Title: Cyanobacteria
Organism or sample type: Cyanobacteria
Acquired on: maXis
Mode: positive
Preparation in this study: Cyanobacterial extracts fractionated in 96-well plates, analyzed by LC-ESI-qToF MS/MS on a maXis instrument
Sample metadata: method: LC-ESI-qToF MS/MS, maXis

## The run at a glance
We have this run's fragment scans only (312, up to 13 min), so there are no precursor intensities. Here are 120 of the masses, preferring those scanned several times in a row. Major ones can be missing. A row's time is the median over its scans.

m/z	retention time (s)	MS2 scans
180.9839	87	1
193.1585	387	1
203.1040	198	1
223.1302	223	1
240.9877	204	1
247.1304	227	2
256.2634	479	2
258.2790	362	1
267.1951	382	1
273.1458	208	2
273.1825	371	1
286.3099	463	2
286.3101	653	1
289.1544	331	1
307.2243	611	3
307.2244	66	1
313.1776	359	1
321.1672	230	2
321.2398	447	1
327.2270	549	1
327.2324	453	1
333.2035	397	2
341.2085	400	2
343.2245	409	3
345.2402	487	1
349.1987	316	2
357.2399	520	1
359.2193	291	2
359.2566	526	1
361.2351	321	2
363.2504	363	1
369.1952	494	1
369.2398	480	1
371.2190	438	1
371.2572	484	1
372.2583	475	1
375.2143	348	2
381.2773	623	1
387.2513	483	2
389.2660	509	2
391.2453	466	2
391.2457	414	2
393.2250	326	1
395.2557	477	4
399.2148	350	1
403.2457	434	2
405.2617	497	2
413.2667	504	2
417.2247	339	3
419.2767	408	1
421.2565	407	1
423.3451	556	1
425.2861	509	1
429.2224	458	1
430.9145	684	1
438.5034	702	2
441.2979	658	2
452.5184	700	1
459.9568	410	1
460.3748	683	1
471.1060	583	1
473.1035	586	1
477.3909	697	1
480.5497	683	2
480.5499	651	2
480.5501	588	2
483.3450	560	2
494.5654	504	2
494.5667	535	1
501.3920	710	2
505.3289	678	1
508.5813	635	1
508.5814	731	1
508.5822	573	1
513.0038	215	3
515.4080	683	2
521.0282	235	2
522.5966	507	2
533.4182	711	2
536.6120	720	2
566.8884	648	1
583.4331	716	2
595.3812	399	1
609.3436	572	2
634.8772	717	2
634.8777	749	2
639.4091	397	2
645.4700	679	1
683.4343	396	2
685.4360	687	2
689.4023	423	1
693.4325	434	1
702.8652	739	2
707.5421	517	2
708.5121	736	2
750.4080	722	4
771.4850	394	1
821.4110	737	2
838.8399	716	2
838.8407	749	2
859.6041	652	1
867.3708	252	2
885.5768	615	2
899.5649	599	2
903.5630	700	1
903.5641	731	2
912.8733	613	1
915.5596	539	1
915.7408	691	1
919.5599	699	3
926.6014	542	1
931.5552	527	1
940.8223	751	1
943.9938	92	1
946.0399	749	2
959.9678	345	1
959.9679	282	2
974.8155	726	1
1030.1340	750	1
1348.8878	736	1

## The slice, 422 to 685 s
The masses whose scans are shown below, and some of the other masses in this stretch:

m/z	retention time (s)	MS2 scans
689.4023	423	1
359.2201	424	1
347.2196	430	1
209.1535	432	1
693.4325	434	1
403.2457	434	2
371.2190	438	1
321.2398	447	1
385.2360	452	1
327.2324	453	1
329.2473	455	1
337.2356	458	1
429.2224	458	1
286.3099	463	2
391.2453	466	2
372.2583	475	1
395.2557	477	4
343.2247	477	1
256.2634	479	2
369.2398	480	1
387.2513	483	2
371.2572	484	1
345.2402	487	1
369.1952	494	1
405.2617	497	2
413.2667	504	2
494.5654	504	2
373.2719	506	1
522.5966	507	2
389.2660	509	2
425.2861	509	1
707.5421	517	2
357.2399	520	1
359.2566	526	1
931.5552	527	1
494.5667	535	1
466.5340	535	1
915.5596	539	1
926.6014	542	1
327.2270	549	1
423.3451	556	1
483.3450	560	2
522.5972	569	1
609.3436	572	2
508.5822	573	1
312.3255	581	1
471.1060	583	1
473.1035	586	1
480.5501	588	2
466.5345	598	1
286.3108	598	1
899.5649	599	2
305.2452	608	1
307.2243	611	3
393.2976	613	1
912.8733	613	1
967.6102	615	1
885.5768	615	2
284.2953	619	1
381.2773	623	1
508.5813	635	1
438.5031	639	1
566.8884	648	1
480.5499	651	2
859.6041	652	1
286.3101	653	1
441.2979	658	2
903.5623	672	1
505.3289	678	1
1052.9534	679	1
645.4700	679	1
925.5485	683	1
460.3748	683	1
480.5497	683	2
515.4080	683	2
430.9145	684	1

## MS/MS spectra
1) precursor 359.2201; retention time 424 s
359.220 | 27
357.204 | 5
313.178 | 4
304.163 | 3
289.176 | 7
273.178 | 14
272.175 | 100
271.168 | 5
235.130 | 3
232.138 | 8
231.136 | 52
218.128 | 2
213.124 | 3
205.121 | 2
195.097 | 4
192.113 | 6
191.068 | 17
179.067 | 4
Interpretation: Best ion formula, uncertain: C20H32NaO4+. Another ion of the same compound would help confirm this.
Peaks: 191.068 = C9H12NaO3+ | 195.097 = C9H16NaO3+ | 289.176 = C16H26NaO3+ loss of C4H6O | 359.220 = C20H32NaO4+ precursor

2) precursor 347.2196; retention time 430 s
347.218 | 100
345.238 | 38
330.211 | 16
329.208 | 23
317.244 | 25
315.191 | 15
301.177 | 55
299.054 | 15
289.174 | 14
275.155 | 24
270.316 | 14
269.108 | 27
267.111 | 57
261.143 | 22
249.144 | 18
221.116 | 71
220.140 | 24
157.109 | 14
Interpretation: Best ion formula, uncertain: C21H31O4+. A better scan would help confirm this. Much of the strong signal is not assigned to this ion.

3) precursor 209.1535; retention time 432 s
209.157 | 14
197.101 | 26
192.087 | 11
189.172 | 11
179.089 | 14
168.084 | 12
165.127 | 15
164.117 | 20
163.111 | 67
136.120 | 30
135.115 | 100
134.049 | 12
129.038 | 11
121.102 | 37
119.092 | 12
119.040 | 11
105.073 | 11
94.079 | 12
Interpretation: Best ion formula, uncertain: C13H21O2+.
Peaks: 121.102 = C9H13+ loss of C4H8O2 | 135.115 = C10H15+ loss of C3H6O2 | 163.111 = C11H15O+ loss of C2H6O | 165.127 = C11H17O+ loss of C2H4O
Chance of each structure for C13H20O2 [M+H]+: Carvyl propionate, C=C(C)C1CC=C(C)C(OC(=O)CC)C1: 0.19 | ethyl 2-(cyclohexen-1-yl)pent-2-enoate, CCC=C(C(=O)OCC)C1=CCCCC1: 0.03 | not listed: 0.78

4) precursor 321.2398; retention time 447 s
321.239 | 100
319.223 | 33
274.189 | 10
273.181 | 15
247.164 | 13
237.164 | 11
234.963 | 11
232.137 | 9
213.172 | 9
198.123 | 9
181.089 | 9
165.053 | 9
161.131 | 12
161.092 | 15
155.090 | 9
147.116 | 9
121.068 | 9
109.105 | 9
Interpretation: Best ion formula, uncertain: C20H33O3+. A better scan would help confirm this.

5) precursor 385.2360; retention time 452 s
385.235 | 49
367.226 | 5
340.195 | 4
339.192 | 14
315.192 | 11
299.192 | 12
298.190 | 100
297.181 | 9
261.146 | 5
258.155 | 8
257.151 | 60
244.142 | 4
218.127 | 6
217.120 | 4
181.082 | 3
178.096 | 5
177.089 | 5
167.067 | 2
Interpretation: Best ion formula, uncertain: C22H34NaO4+. A better scan would help confirm this.
Peaks: 177.089 = C9H14NaO2+ | 297.181 = C18H26NaO2+ loss of C4H8O2 | 339.192 = C20H28NaO3+ loss of C2H6O | 367.226 = C22H32NaO3+ loss of H2O | 385.235 = C22H34NaO4+ precursor

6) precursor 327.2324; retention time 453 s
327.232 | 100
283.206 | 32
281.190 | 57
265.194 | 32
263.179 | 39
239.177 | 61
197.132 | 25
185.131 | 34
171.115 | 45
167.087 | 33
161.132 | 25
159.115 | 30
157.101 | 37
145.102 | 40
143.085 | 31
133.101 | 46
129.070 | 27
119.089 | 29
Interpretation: Best ion formula, uncertain: C22H31O2+.
Peaks: 129.070 = C10H9+ | 133.101 = C10H13+ | 143.085 = C11H11+ | 145.102 = C11H13+ | 157.101 = C12H13+ | 159.115 = C12H15+ | 161.132 = C12H17+ | 167.087 = C13H11+ | 171.115 = C13H15+ | 185.131 = C14H17+ | 197.132 = C15H17+ | 239.177 = C18H23+ loss of C4H8O2 | 263.179 = C20H23+ | 265.194 = C20H25+ loss of C2H6O2 | 281.190 = C20H25O+ loss of C2H6O | 283.206 = C20H27O+ loss of C2H4O | 327.232 = C22H31O2+ precursor

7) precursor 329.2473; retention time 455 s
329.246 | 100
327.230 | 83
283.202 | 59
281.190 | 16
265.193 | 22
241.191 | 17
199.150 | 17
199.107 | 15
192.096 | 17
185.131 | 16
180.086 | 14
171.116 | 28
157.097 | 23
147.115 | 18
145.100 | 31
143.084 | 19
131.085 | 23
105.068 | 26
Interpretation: Best ion formula, uncertain: C22H33O2+.

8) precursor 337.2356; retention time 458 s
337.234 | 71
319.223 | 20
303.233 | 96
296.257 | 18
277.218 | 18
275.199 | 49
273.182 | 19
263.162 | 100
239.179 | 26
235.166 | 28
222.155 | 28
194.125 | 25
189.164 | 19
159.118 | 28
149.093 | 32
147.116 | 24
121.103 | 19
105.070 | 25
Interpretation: Best ion formula, uncertain: C20H33O4+.
Peaks: 105.070 = C8H9+ | 121.103 = C9H13+ | 147.116 = C11H15+ | 159.118 = C12H15+ | 189.164 = C14H21+ | 239.179 = C18H23+ | 263.162 = C16H23O3+ loss of C4H10O | 273.182 = C18H25O2+ | 275.199 = C18H27O2+ loss of C2H6O2 | 277.218 = C18H29O2+ loss of C2H4O2 | 337.234 = C20H33O4+ precursor

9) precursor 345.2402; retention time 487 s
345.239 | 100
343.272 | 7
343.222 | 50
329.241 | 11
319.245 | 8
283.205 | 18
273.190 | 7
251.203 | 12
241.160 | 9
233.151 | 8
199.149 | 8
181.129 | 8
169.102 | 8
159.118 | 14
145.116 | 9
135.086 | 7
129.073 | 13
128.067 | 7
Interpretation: Best ion formula, uncertain: C20H34NaO3+. Another ion of the same compound would help confirm this.

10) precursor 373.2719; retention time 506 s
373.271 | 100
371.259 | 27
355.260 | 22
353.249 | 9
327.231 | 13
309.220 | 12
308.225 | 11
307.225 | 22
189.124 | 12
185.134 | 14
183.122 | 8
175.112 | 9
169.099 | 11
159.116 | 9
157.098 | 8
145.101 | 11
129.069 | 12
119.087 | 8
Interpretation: Best ion formula, uncertain: C24H37O3+.
Peaks: 119.087 = C9H11+ | 129.069 = C10H9+ | 145.101 = C11H13+ | 159.116 = C12H15+ | 169.099 = C13H13+ | 175.112 = C12H15O+ | 185.134 = C14H17+ | 307.225 = C19H31O3+ loss of C5H6 | 309.220 = C22H29O+ | 327.231 = C22H31O2+ loss of C2H6O | 355.260 = C24H35O2+ loss of H2O | 373.271 = C24H37O3+ precursor

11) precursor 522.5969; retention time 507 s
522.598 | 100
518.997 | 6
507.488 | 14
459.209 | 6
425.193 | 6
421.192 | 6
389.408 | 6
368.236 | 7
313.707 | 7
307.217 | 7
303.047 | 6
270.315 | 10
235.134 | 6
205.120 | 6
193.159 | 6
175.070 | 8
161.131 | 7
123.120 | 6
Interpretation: Best ion formula, uncertain: C36H76N+. A better scan would help confirm this.

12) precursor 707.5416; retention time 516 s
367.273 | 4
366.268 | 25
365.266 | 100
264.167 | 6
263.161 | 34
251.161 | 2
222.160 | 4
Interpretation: Best ion formula, uncertain: C40H76NaO8+.

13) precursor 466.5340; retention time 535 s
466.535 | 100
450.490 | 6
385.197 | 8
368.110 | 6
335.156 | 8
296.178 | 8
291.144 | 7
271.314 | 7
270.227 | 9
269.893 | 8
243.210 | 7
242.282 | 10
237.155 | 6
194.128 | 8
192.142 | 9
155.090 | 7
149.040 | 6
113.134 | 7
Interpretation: Best ion formula, uncertain: C32H68N+.

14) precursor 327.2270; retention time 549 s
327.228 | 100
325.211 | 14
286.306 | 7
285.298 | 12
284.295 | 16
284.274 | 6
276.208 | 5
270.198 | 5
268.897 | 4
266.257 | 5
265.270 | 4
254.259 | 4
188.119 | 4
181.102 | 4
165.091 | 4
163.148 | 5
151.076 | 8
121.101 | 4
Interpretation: Best ion formula, uncertain: C20H32NaO2+. Another ion of the same compound would help confirm this.

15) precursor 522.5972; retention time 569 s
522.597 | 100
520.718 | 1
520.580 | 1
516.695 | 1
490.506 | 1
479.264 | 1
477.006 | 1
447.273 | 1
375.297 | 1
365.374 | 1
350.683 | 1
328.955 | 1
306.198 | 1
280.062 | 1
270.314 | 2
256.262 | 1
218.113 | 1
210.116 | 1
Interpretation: Best ion formula, uncertain: C36H76N+.

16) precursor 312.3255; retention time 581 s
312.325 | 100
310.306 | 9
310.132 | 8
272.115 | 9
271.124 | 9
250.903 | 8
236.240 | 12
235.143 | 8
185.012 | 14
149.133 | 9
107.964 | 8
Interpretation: Best ion formula, uncertain: C20H42NO+. A better scan would help confirm this.

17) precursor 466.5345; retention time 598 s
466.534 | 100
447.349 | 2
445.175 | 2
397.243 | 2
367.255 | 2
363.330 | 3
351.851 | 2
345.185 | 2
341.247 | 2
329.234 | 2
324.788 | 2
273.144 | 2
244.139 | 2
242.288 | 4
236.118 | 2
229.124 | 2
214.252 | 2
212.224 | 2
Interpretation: Best ion formula, uncertain: C32H68N+. A better scan would help confirm this.

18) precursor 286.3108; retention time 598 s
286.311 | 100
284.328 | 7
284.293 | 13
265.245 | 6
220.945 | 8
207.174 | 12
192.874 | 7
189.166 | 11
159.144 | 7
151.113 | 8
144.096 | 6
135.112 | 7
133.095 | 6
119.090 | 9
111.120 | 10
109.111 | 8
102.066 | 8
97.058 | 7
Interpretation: Best ion formula, uncertain: C18H40NO+. A better scan would help confirm this.

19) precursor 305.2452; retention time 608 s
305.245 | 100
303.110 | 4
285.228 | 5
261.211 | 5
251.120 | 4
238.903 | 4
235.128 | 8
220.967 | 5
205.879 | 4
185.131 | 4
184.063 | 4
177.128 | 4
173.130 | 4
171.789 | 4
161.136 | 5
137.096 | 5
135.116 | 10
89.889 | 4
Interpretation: Ion formula C18H34NaO2+; adduct and structure open. Another ion of the same compound would help confirm this.

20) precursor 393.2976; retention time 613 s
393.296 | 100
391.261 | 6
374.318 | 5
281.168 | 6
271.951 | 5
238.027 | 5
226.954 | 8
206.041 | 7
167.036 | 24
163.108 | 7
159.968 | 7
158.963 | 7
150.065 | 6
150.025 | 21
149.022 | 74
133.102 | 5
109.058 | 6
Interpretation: Best ion formula, uncertain: C22H42NaO4+. A better scan would help confirm this.

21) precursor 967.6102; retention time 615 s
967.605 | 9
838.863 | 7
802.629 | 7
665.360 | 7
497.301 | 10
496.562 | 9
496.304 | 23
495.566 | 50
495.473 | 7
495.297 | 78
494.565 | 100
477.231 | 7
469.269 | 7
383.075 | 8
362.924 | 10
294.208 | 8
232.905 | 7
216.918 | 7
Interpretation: Best ion formula, uncertain: C58H90NaO6P2+. Another ion of the same compound would help confirm this. Much of the strong signal is not assigned to this ion.

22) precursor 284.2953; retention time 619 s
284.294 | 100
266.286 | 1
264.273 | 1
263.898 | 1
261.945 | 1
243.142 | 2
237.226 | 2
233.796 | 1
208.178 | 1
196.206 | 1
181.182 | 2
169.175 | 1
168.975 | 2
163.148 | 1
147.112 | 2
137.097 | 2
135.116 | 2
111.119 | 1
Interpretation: Best ion formula, uncertain: C18H38NO+.

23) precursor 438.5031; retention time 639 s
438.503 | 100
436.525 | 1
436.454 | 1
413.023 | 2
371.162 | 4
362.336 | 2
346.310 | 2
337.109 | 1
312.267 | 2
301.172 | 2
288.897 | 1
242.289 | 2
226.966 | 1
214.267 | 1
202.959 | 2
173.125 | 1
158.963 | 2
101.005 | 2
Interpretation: Best ion formula, uncertain: C30H64N+. A better scan would help confirm this.

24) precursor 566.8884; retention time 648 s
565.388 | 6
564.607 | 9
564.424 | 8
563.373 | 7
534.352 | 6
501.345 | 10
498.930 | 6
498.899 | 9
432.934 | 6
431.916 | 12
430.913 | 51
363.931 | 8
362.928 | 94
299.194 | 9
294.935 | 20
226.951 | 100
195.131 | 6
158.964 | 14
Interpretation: Reads as salt cluster ion.

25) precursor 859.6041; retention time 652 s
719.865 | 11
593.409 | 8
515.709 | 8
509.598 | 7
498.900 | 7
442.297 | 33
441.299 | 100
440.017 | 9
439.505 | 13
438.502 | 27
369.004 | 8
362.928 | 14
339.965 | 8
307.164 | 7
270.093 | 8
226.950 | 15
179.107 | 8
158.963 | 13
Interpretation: Ion formula C52H84NaO8+; adduct and structure open. A better scan would help confirm this.
Peaks: 179.107 = C11H15O2+ | 307.164 = C19H24NaO2+

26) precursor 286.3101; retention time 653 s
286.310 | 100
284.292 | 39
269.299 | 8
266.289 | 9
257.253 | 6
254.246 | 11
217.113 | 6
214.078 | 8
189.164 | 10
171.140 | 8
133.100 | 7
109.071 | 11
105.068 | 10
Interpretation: Ion formula C18H40NO+; adduct and structure open. A better scan would help confirm this.

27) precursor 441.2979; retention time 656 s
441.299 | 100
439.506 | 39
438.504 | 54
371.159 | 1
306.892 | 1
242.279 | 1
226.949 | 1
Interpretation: Best ion formula, uncertain: C26H42NaO4+.

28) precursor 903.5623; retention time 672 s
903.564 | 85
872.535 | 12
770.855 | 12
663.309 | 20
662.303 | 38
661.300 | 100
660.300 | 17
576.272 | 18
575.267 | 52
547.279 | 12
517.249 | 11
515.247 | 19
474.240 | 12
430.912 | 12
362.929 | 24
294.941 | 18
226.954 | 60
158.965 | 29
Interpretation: C55H75N4O7+; most likely C55H74N4O7 as [M+H]+. No structure assigned. Likely class: Tetrapyrroles and derivatives. A better scan would help confirm this.
Peaks: 575.267 = C35H35N4O4+ | 661.300 = C39H41N4O6+ | 663.309 = C40H43N2O7+ | 903.564 = C55H75N4O7+ precursor
Chance of each structure for C55H74N4O7 [M+H]+: C=Cc1c(C)c2cc3nc(c4c5nc(cc6[nH]c(cc1[nH]2)c(C)c6CC)C(C)=C5C(=O)OC4(O)C(=O)OC)C(CCC(=O)OCC=C(C)CCCC(C)CCCC(C)CCCC(C)C)C3C: 0.09 | CCC1=C(C)C2=NC1=CC1=C(C)C3=C(O)C(O)(C(=O)OC)C(=C4NC(=CC5=NC(=C2)C(C(C)=O)=C5C)C(C)C4CCC(=O)OCC=C(C)CCCC(C)CCCC(C)CCCC(C)C)C3=N1: 0.03 | not listed: 0.88

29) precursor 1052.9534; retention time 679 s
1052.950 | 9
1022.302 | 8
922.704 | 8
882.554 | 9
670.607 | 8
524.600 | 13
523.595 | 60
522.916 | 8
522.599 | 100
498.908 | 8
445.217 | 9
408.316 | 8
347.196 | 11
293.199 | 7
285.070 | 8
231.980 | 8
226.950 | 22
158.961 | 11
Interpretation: Best ion formula, uncertain: C68H126NO6+. A better scan would help confirm this. Much of the strong signal is not assigned to this ion.

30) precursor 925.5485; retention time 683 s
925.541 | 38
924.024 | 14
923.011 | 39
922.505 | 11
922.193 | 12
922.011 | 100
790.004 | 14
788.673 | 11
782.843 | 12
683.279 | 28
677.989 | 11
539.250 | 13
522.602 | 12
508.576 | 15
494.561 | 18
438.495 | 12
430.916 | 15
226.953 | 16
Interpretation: Best ion formula, uncertain: C55H74N4NaO7+. Another ion of the same compound would help confirm this. Much of the strong signal is not assigned to this ion.

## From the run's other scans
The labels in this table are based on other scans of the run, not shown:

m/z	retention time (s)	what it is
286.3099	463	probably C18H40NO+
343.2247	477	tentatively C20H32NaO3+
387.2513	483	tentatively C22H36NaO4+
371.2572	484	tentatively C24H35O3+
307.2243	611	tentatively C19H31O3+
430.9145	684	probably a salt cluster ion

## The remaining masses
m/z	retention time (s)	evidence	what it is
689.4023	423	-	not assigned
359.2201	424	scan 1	tentatively C20H32NaO4+
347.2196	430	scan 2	tentatively C21H31O4+ (the spectrum may be mixed)
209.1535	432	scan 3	tentatively C13H21O2+
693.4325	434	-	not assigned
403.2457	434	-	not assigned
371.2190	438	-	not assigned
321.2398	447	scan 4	tentatively C20H33O3+
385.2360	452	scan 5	tentatively C22H34NaO4+
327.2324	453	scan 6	tentatively C22H31O2+
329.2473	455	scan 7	tentatively C22H33O2+
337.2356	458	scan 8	tentatively C20H33O4+
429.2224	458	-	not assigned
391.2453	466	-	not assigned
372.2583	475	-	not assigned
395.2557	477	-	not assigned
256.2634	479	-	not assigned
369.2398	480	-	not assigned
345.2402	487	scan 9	tentatively C20H34NaO3+
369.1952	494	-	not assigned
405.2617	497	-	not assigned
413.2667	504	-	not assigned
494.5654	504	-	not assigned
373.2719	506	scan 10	tentatively C24H37O3+
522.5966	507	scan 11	tentatively C36H76N+
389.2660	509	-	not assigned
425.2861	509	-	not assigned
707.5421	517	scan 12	tentatively C40H76NaO8+
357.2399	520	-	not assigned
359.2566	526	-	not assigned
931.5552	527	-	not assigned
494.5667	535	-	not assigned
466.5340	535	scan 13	tentatively C32H68N+
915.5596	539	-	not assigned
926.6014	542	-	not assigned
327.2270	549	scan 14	tentatively C20H32NaO2+
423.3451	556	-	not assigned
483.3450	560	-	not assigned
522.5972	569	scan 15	tentatively C36H76N+
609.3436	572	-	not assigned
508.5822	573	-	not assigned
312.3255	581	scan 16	tentatively C20H42NO+
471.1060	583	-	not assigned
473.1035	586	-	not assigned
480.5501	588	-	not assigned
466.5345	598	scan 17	tentatively C32H68N+
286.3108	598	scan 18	tentatively C18H40NO+
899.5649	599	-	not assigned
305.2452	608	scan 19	probably C18H34NaO2+
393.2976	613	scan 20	tentatively C22H42NaO4+
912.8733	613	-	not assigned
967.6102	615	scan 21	tentatively C58H90NaO6P2+ (the spectrum may be mixed)
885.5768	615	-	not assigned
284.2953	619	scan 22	tentatively C18H38NO+
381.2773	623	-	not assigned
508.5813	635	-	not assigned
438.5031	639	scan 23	tentatively C30H64N+
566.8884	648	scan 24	probably a salt cluster ion
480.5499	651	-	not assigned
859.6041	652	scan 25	probably C52H84NaO8+
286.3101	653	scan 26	probably C18H40NO+
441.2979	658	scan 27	tentatively C26H42NaO4+
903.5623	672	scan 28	probably C55H74N4O7 [M+H]+
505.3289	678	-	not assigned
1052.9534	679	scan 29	tentatively C68H126NO6+ (the spectrum may be mixed)
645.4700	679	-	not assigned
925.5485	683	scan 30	tentatively C55H74N4NaO7+ (the spectrum may be mixed)
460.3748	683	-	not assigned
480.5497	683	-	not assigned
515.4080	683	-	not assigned